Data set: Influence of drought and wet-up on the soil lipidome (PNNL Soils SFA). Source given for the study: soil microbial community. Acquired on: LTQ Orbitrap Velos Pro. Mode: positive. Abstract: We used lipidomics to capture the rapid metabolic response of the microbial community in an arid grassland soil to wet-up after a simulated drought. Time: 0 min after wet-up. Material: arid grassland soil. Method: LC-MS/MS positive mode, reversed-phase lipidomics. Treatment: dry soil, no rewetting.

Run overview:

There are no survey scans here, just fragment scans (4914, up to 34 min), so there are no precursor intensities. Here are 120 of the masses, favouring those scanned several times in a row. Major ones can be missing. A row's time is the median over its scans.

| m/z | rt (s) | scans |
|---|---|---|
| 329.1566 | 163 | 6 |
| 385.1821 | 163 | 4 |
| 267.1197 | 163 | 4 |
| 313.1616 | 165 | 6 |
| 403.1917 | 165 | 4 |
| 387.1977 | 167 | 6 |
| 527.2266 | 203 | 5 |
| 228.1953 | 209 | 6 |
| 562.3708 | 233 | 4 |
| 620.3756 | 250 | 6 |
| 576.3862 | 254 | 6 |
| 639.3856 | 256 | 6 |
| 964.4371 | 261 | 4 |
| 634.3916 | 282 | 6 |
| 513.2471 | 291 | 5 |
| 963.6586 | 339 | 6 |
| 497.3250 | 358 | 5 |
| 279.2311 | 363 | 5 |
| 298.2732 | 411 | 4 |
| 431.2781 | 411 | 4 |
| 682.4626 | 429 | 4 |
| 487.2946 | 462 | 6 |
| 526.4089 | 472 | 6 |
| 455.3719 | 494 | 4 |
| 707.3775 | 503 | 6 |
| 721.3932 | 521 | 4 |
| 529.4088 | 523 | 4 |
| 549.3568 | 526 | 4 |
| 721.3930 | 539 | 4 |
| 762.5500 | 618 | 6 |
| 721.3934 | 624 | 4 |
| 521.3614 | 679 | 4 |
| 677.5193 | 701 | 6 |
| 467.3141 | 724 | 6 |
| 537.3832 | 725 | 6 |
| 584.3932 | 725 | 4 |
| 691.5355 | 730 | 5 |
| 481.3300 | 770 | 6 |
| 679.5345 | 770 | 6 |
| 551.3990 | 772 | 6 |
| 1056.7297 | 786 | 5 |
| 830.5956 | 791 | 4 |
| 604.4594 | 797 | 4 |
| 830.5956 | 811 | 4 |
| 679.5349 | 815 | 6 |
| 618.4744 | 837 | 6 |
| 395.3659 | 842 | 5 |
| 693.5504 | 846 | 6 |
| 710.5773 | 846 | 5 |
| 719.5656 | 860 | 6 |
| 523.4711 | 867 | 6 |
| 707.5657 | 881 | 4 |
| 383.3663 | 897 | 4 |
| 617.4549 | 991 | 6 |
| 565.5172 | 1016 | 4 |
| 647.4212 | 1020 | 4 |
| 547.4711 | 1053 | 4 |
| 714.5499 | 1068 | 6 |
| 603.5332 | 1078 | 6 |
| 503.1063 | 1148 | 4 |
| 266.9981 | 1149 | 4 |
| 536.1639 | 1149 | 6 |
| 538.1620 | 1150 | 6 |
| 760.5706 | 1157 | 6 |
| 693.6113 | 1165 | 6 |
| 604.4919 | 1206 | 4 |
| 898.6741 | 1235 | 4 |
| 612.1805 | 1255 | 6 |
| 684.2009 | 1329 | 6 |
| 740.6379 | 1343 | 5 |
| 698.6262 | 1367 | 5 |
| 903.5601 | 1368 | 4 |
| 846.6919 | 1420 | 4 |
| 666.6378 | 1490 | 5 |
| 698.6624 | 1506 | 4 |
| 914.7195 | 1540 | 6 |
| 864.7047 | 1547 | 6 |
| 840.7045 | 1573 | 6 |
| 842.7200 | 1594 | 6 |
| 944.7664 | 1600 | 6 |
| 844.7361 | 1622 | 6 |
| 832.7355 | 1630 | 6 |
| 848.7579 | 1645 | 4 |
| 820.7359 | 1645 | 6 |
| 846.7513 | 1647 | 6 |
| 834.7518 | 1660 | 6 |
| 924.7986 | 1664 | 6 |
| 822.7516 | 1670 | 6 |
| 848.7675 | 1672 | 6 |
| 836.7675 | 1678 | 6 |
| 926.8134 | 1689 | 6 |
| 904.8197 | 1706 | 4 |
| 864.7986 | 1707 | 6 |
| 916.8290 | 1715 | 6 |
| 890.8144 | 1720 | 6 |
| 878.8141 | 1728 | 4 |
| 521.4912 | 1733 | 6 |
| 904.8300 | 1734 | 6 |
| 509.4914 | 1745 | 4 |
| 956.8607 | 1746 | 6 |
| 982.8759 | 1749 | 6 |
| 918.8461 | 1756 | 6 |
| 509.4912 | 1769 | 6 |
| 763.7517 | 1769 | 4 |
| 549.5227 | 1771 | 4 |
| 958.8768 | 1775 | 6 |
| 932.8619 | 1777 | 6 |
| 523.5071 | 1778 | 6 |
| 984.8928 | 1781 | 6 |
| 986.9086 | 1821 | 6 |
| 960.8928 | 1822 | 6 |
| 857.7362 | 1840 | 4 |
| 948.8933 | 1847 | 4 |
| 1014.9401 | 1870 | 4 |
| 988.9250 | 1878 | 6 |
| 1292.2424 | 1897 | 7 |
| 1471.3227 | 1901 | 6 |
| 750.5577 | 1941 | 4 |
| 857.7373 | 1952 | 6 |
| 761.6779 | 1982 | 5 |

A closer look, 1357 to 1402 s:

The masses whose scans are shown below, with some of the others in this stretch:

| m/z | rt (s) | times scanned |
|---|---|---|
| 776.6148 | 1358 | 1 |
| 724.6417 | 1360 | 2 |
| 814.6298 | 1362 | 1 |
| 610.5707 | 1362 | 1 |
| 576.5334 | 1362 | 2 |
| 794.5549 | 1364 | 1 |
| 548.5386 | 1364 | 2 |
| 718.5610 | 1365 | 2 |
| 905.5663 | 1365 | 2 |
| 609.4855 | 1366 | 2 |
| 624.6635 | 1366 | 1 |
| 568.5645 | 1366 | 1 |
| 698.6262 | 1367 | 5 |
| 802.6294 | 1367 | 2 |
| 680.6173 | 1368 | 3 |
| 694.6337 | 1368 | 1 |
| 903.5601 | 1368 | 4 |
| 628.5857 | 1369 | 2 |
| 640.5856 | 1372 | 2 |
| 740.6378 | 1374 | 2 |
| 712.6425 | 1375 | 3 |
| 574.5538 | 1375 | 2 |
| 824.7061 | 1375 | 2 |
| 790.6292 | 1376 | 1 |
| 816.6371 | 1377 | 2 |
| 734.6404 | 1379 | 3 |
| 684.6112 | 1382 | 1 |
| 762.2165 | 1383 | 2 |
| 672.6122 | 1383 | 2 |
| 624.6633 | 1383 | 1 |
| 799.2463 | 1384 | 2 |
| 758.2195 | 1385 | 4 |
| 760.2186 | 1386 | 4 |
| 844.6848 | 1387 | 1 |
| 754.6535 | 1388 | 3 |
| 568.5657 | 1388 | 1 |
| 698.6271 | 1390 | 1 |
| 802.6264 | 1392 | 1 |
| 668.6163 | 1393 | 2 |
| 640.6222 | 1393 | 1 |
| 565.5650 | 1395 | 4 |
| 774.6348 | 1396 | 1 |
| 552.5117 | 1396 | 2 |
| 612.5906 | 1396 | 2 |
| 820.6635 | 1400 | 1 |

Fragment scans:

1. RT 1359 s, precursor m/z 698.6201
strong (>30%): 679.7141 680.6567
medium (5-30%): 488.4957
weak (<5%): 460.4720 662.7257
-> Likely inorganic or metal-containing ion. Confidence 0.65.

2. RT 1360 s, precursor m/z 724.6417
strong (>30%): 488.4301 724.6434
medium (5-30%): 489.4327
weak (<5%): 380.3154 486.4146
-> Candidate ion formulas, none certain: C44H86NO6+ 0.89. Under C44H86NO6+: assigned ions: 488.4301 C28H58NO5+, 486.4146 C28H56NO5+, 380.3154 C23H42NO3+.

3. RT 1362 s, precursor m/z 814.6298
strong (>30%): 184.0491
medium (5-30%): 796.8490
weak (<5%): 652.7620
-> Tentative composition C46H89NO8P+. Confidence 0.59.

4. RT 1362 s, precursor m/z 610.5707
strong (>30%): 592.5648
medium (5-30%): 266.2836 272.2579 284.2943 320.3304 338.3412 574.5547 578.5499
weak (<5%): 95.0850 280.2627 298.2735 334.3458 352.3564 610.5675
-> Probably Cer 38:1;O3, C38H75NO4, as [M+H]+. Confidence 0.76.
Peaks:
- m/z 266.2836 C18H36N+
- m/z 272.2579 C16H34NO2+
- m/z 284.2943 C18H38NO+
- m/z 320.3304 C22H42N+
- m/z 338.3412 C22H44NO+
- m/z 352.3564 C23H46NO+
- m/z 574.5547 C38H72NO2+ (loss of 2 H2O)
- m/z 578.5499 C37H72NO3+ (loss of CH4O)
- m/z 592.5648 C38H74NO3+ (loss of H2O)

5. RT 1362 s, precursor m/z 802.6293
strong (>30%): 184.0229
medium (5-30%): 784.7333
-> Tentative composition C45H89NO8P+. A better scan would help confirm this. Confidence 0.71.
Peaks:
- m/z 184.0229 C7H6NO5+

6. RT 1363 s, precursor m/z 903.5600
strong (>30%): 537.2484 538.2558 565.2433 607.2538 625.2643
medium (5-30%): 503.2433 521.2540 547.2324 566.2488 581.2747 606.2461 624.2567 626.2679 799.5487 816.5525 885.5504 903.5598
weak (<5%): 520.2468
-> [M+H]+ of C55H74N4O7; a weak lead is C=Cc1c(C)c2cc3nc(c4c5nc(cc6[nH]c(cc1[nH]2)c(C)c6CC)C(C)=C5C(=O)OC4(O)C(=O)OC)C(CCC(=O)OCC=C(C)CCCC(C)CCCC(C)CCCC(C)C)C3C or something close to it. Confidence 0.63.
Peaks:
- m/z 537.2484 C32H33N4O4+
- m/z 547.2324 C33H31N4O4+
- m/z 565.2433 C33H33N4O5+
- m/z 581.2747 C34H37N4O5+
- m/z 606.2461 C37H36NO7+
- m/z 607.2538 C35H35N4O6+
- m/z 625.2643 C35H37N4O7+
- m/z 885.5504 C55H73N4O6+ (loss of H2O)
- m/z 903.5598 C55H75N4O7+ precursor

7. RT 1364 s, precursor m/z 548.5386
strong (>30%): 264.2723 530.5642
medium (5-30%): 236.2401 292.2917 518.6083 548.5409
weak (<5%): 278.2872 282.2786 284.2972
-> Composition C36H70NO2+; not identified further. A better scan would help confirm this. Some main peaks are unassigned, so the spectrum may be mixed.

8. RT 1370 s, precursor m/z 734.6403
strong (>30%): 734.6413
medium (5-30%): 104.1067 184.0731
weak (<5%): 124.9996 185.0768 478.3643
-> A weak lead: PC O-34:0, C42H88NO6P, [M+H]+. Confidence 0.57.
Peaks:
- m/z 104.1067 C5H14NO+
- m/z 184.0731 C5H15NO4P+
- m/z 734.6413 C42H89NO6P+ precursor

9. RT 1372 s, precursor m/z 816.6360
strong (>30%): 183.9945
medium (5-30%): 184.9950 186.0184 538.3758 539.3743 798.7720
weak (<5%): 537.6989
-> A weak lead: PC 38:2, C46H88NO8P, [M+H]+. The selected precursor is its M+2 isotope peak. Confidence 0.59.

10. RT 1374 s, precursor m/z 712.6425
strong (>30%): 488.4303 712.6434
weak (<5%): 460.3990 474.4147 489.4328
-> Tentative composition C43H86NO6+. Confidence 0.52.
Peaks:
- m/z 460.3990 C26H54NO5+
- m/z 474.4147 C27H56NO5+
- m/z 488.4303 C28H58NO5+
- m/z 712.6434 C43H86NO6+ precursor

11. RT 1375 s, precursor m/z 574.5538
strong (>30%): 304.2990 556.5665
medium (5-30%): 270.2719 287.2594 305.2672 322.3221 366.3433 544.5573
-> Tentative composition C38H72NO2+. A better scan would help confirm this. Some main peaks are unassigned, so the spectrum may be mixed.

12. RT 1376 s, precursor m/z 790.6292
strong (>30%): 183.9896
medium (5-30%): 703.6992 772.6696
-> Tentative composition C44H89NO8P+. Some main peaks are unassigned, so the spectrum may be mixed.

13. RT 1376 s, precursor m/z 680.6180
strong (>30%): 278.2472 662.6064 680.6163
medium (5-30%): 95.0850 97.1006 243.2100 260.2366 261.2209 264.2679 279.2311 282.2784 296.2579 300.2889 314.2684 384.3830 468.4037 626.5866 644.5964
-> Composition C42H82NO5+; not identified further. Confidence 0.99.
Peaks:
- m/z 95.0850 C7H11+
- m/z 97.1006 C7H13+
- m/z 243.2100 C18H27+
- m/z 260.2366 C18H30N+
- m/z 261.2209 C18H29O+
- m/z 264.2679 C18H34N+
- m/z 278.2472 C18H32NO+
- m/z 279.2311 C18H31O2+
- m/z 282.2784 C18H36NO+
- m/z 296.2579 C18H34NO2+
- m/z 300.2889 C18H38NO2+
- m/z 314.2684 C18H36NO3+
- m/z 384.3830 C24H50NO2+
- m/z 468.4037 C28H54NO4+
- m/z 626.5866 C42H76NO2+ (loss of 3 H2O)
- m/z 644.5964 C42H78NO3+ (loss of 2 H2O)
- m/z 662.6064 C42H80NO4+ (loss of H2O)
- m/z 680.6163 C42H82NO5+ precursor

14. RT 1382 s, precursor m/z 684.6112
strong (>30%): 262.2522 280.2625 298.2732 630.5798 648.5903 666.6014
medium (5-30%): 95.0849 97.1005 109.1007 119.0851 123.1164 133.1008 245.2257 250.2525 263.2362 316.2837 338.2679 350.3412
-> A weak lead: Cer 41:1;O5, C41H81NO6, [M+H]+. Confidence 0.86.
Peaks:
- m/z 95.0849 C7H11+
- m/z 97.1005 C7H13+
- m/z 109.1007 C8H13+
- m/z 119.0851 C9H11+
- m/z 123.1164 C9H15+
- m/z 133.1008 C10H13+
- m/z 245.2257 C18H29+
- m/z 250.2525 C17H32N+
- m/z 262.2522 C18H32N+
- m/z 263.2362 C18H31O+
- m/z 280.2625 C18H34NO+
- m/z 298.2732 C18H36NO2+
- m/z 316.2837 C18H38NO3+
- m/z 338.2679 C20H36NO3+
- m/z 350.3412 C23H44NO+
- m/z 630.5798 C41H76NO3+ (loss of 3 H2O)
- m/z 648.5903 C41H78NO4+ (loss of 2 H2O)
- m/z 666.6014 C41H80NO5+ (loss of H2O)

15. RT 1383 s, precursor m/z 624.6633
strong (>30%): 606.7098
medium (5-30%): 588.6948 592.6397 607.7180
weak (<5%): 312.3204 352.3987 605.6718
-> Likely inorganic or metal-containing ion. A better scan would help confirm this. Confidence 0.78.

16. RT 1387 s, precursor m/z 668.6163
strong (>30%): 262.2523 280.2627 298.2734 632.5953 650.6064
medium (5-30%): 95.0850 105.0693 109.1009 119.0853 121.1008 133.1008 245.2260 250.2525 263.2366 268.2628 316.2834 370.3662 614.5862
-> C41H82NO5+; most likely C41H81NO5 as [M+H]+. No structure assigned. Confidence 1.00.
Peaks:
- m/z 95.0850 C7H11+
- m/z 105.0693 C8H9+
- m/z 109.1009 C8H13+
- m/z 119.0853 C9H11+
- m/z 121.1008 C9H13+
- m/z 133.1008 C10H13+
- m/z 245.2260 C18H29+
- m/z 250.2525 C17H32N+
- m/z 262.2523 C18H32N+
- m/z 263.2366 C18H31O+
- m/z 268.2628 C17H34NO+
- m/z 280.2627 C18H34NO+
- m/z 298.2734 C18H36NO2+
- m/z 316.2834 C18H38NO3+
- m/z 370.3662 C23H48NO2+
- m/z 614.5862 C41H76NO2+ (loss of 3 H2O)
- m/z 632.5953 C41H78NO3+ (loss of 2 H2O)
- m/z 650.6064 C41H80NO4+ (loss of H2O)

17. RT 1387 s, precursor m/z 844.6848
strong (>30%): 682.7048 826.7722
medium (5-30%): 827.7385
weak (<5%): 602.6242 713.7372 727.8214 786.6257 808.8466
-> Probably HexCer 42:1;O4, C48H93NO10, as [M+H]+. Confidence 0.81.
Peaks:
- m/z 682.7048 C44H92NO3+ (loss of C4H2O7)

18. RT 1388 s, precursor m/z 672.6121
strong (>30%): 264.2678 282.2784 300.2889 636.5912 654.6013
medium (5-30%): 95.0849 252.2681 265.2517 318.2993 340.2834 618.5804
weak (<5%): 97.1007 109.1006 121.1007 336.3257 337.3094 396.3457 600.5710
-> A weak lead: Cer 40:0;O5, C40H81NO6, [M+H]+. Confidence 0.68.
Peaks:
- m/z 95.0849 C7H11+
- m/z 109.1006 C8H13+
- m/z 252.2681 C17H34N+
- m/z 264.2678 C18H34N+
- m/z 265.2517 C18H33O+
- m/z 282.2784 C18H36NO+
- m/z 300.2889 C18H38NO2+
- m/z 318.2993 C18H40NO3+
- m/z 337.3094 C22H41O2+
- m/z 340.2834 C20H38NO3+
- m/z 618.5804 C40H76NO3+ (loss of 3 H2O)
- m/z 636.5912 C40H78NO4+ (loss of 2 H2O)
- m/z 654.6013 C40H80NO5+ (loss of H2O)

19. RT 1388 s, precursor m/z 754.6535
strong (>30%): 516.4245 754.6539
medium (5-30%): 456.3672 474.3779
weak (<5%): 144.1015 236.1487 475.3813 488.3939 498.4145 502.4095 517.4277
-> [M+H]+ of DGTS 35:0, C45H87NO7 (rule-based lipid annotation). Only the total of carbons and double bonds is known.
Peaks:
- m/z 236.1487 C10H22NO5+
- m/z 456.3672 C26H50NO5+
- m/z 474.3779 C26H52NO6+
- m/z 488.3939 C27H54NO6+
- m/z 498.4145 C29H56NO5+
- m/z 502.4095 C28H56NO6+
- m/z 516.4245 C29H58NO6+
- m/z 754.6539 C45H88NO7+ precursor

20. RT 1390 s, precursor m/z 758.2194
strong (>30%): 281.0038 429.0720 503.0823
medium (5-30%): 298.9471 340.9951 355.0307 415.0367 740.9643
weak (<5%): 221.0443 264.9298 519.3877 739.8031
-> Likely siloxane background ion. A better scan would help confirm this. Confidence 0.93.

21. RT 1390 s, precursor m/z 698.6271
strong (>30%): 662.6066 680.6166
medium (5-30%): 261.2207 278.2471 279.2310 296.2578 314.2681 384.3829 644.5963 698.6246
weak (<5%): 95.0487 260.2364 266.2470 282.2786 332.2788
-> C42H84NO6+; most likely C42H83NO6 as [M+H]+. No structure assigned. Confidence 0.99.
Peaks:
- m/z 260.2364 C18H30N+
- m/z 261.2207 C18H29O+
- m/z 278.2471 C18H32NO+
- m/z 279.2310 C18H31O2+
- m/z 296.2578 C18H34NO2+
- m/z 314.2681 C18H36NO3+
- m/z 384.3829 C24H50NO2+
- m/z 644.5963 C42H78NO3+ (loss of 3 H2O)
- m/z 662.6066 C42H80NO4+ (loss of 2 H2O)
- m/z 680.6166 C42H82NO5+ (loss of H2O)
- m/z 698.6246 C42H84NO6+ precursor

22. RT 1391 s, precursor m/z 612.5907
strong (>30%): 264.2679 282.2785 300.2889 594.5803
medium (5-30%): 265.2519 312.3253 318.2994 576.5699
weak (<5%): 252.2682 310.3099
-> C38H78NO4+; most likely C38H77NO4 as [M+H]+. No structure assigned. Confidence 1.00. Class: Sphingolipids.
Peaks:
- m/z 264.2679 C18H34N+
- m/z 265.2519 C18H33O+
- m/z 282.2785 C18H36NO+
- m/z 300.2889 C18H38NO2+
- m/z 312.3253 C20H42NO+
- m/z 318.2994 C18H40NO3+
- m/z 576.5699 C38H74NO2+ (loss of 2 H2O)
- m/z 594.5803 C38H76NO3+ (loss of H2O)

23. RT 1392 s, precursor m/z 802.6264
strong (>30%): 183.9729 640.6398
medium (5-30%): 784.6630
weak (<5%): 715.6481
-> Tentative composition C45H89NO8P+. A better scan would help confirm this. Some main peaks are unassigned, so the spectrum may be mixed.

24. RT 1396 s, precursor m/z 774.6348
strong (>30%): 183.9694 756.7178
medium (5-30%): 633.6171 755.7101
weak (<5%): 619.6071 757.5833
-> Tentative composition C44H89NO7P+. Some main peaks are unassigned, so the spectrum may be mixed.

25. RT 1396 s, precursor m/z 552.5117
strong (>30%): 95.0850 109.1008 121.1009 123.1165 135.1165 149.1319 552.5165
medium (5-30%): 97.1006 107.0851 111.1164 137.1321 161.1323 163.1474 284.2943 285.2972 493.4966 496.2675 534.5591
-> Candidate ion formulas, none certain: C38H66NO+ 0.77. If right, neutral C38H65NO, [M+H]+. Under C38H66NO+: assigned product ions: 284.2943 C18H38NO+, 163.1474 C12H19+, 161.1323 C12H17+, 149.1319 C11H17+, 137.1321 C10H17+, 135.1165 C10H15+, 123.1165 C9H15+, 121.1009 C9H13+, 111.1164 C8H15+, 109.1008 C8H13+, 107.0851 C8H11+, 97.1006 C7H13+, 95.0850 C7H11+.

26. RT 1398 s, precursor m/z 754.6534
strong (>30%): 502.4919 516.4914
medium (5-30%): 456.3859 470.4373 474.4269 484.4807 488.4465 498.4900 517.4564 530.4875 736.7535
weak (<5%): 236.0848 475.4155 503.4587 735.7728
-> Composition C45H88NO7+; not identified further. A better scan would help confirm this.

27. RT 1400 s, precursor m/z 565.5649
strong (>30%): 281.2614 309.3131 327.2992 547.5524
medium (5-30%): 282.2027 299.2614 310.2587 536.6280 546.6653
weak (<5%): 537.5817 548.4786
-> [M+H]+ of C36H72N2O2; a weak lead is N-[2-(hexadecanoylamino)ethyl]octadecanamide, CCCCCCCCCCCCCCCCCC(=O)NCCNC(=O)CCCCCCCCCCCCCCC or something close to it. A better scan would help confirm this. Confidence 0.69.
Peaks:
- m/z 309.3131 C21H41O+
- m/z 327.2992 C19H39N2O2+
- m/z 547.5524 C36H71N2O+ (loss of H2O)

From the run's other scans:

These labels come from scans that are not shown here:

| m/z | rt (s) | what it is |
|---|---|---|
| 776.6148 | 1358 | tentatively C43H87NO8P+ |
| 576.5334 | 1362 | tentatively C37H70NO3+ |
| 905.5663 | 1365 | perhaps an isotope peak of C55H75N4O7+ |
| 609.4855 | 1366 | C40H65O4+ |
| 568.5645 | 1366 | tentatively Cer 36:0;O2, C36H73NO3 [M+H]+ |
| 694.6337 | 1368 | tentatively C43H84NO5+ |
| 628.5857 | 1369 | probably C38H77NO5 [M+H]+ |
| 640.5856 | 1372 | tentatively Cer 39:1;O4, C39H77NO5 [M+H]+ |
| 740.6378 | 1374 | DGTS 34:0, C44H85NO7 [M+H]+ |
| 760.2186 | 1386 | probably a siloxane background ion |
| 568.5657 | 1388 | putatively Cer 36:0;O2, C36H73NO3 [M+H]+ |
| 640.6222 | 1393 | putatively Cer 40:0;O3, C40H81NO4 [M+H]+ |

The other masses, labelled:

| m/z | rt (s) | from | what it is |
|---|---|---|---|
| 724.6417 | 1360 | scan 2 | not assigned |
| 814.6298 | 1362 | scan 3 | tentatively C46H89NO8P+ |
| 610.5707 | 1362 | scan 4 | likely Cer 38:1;O3, C38H75NO4 [M+H]+ |
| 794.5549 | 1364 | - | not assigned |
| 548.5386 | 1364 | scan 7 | probably C36H70NO2+ (the spectrum may be mixed) |
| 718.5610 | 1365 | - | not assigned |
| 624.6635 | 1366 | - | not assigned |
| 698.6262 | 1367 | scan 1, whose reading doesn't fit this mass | not assigned |
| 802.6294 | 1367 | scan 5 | tentatively C45H89NO8P+ |
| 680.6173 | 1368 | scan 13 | C42H82NO5+ |
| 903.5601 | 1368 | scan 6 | tentatively C=Cc1c(C)c2cc3nc(c4c5nc(cc6[nH]c(cc1[nH]2)c(C)c6CC)C(C)=C5C(=O)OC4(O)C(=O)OC)C(CCC(=O)OCC=C(C)CCCC(C)CCCC(C)CCCC(C)C)C3C or an isomer, C55H74N4O7 [M+H]+ |
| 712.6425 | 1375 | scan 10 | tentatively C43H86NO6+ |
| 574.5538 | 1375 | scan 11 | tentatively C38H72NO2+ (the spectrum may be mixed) |
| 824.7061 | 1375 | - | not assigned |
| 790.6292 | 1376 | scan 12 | tentatively C44H89NO8P+ (the spectrum may be mixed) |
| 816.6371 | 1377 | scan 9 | perhaps an isotope peak of C46H89NO8P+ |
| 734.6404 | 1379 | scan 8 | tentatively PC O-34:0, C42H88NO6P [M+H]+ |
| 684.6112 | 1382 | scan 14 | tentatively Cer 41:1;O5, C41H81NO6 [M+H]+ |
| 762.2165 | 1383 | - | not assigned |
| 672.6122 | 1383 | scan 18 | tentatively Cer 40:0;O5, C40H81NO6 [M+H]+ |
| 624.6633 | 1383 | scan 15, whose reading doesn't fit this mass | not assigned |
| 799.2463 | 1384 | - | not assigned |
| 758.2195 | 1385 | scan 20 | probably a siloxane background ion |
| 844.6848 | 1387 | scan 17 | likely HexCer 42:1;O4, C48H93NO10 [M+H]+ |
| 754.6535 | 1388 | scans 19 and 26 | DGTS 35:0, C45H87NO7 [M+H]+ |
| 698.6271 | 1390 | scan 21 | probably C42H83NO6 [M+H]+ |
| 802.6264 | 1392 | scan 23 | tentatively C45H89NO8P+ (the spectrum may be mixed) |
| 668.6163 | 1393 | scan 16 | probably C41H81NO5 [M+H]+ |
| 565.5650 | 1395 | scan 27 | tentatively N-[2-(hexadecanoylamino)ethyl]octadecanamide or an isomer, C36H72N2O2 [M+H]+, usually a lab contaminant |
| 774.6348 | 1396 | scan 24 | tentatively C44H89NO7P+ (the spectrum may be mixed) |
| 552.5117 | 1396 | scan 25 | not assigned |
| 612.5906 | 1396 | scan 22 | probably C38H77NO4 [M+H]+ |
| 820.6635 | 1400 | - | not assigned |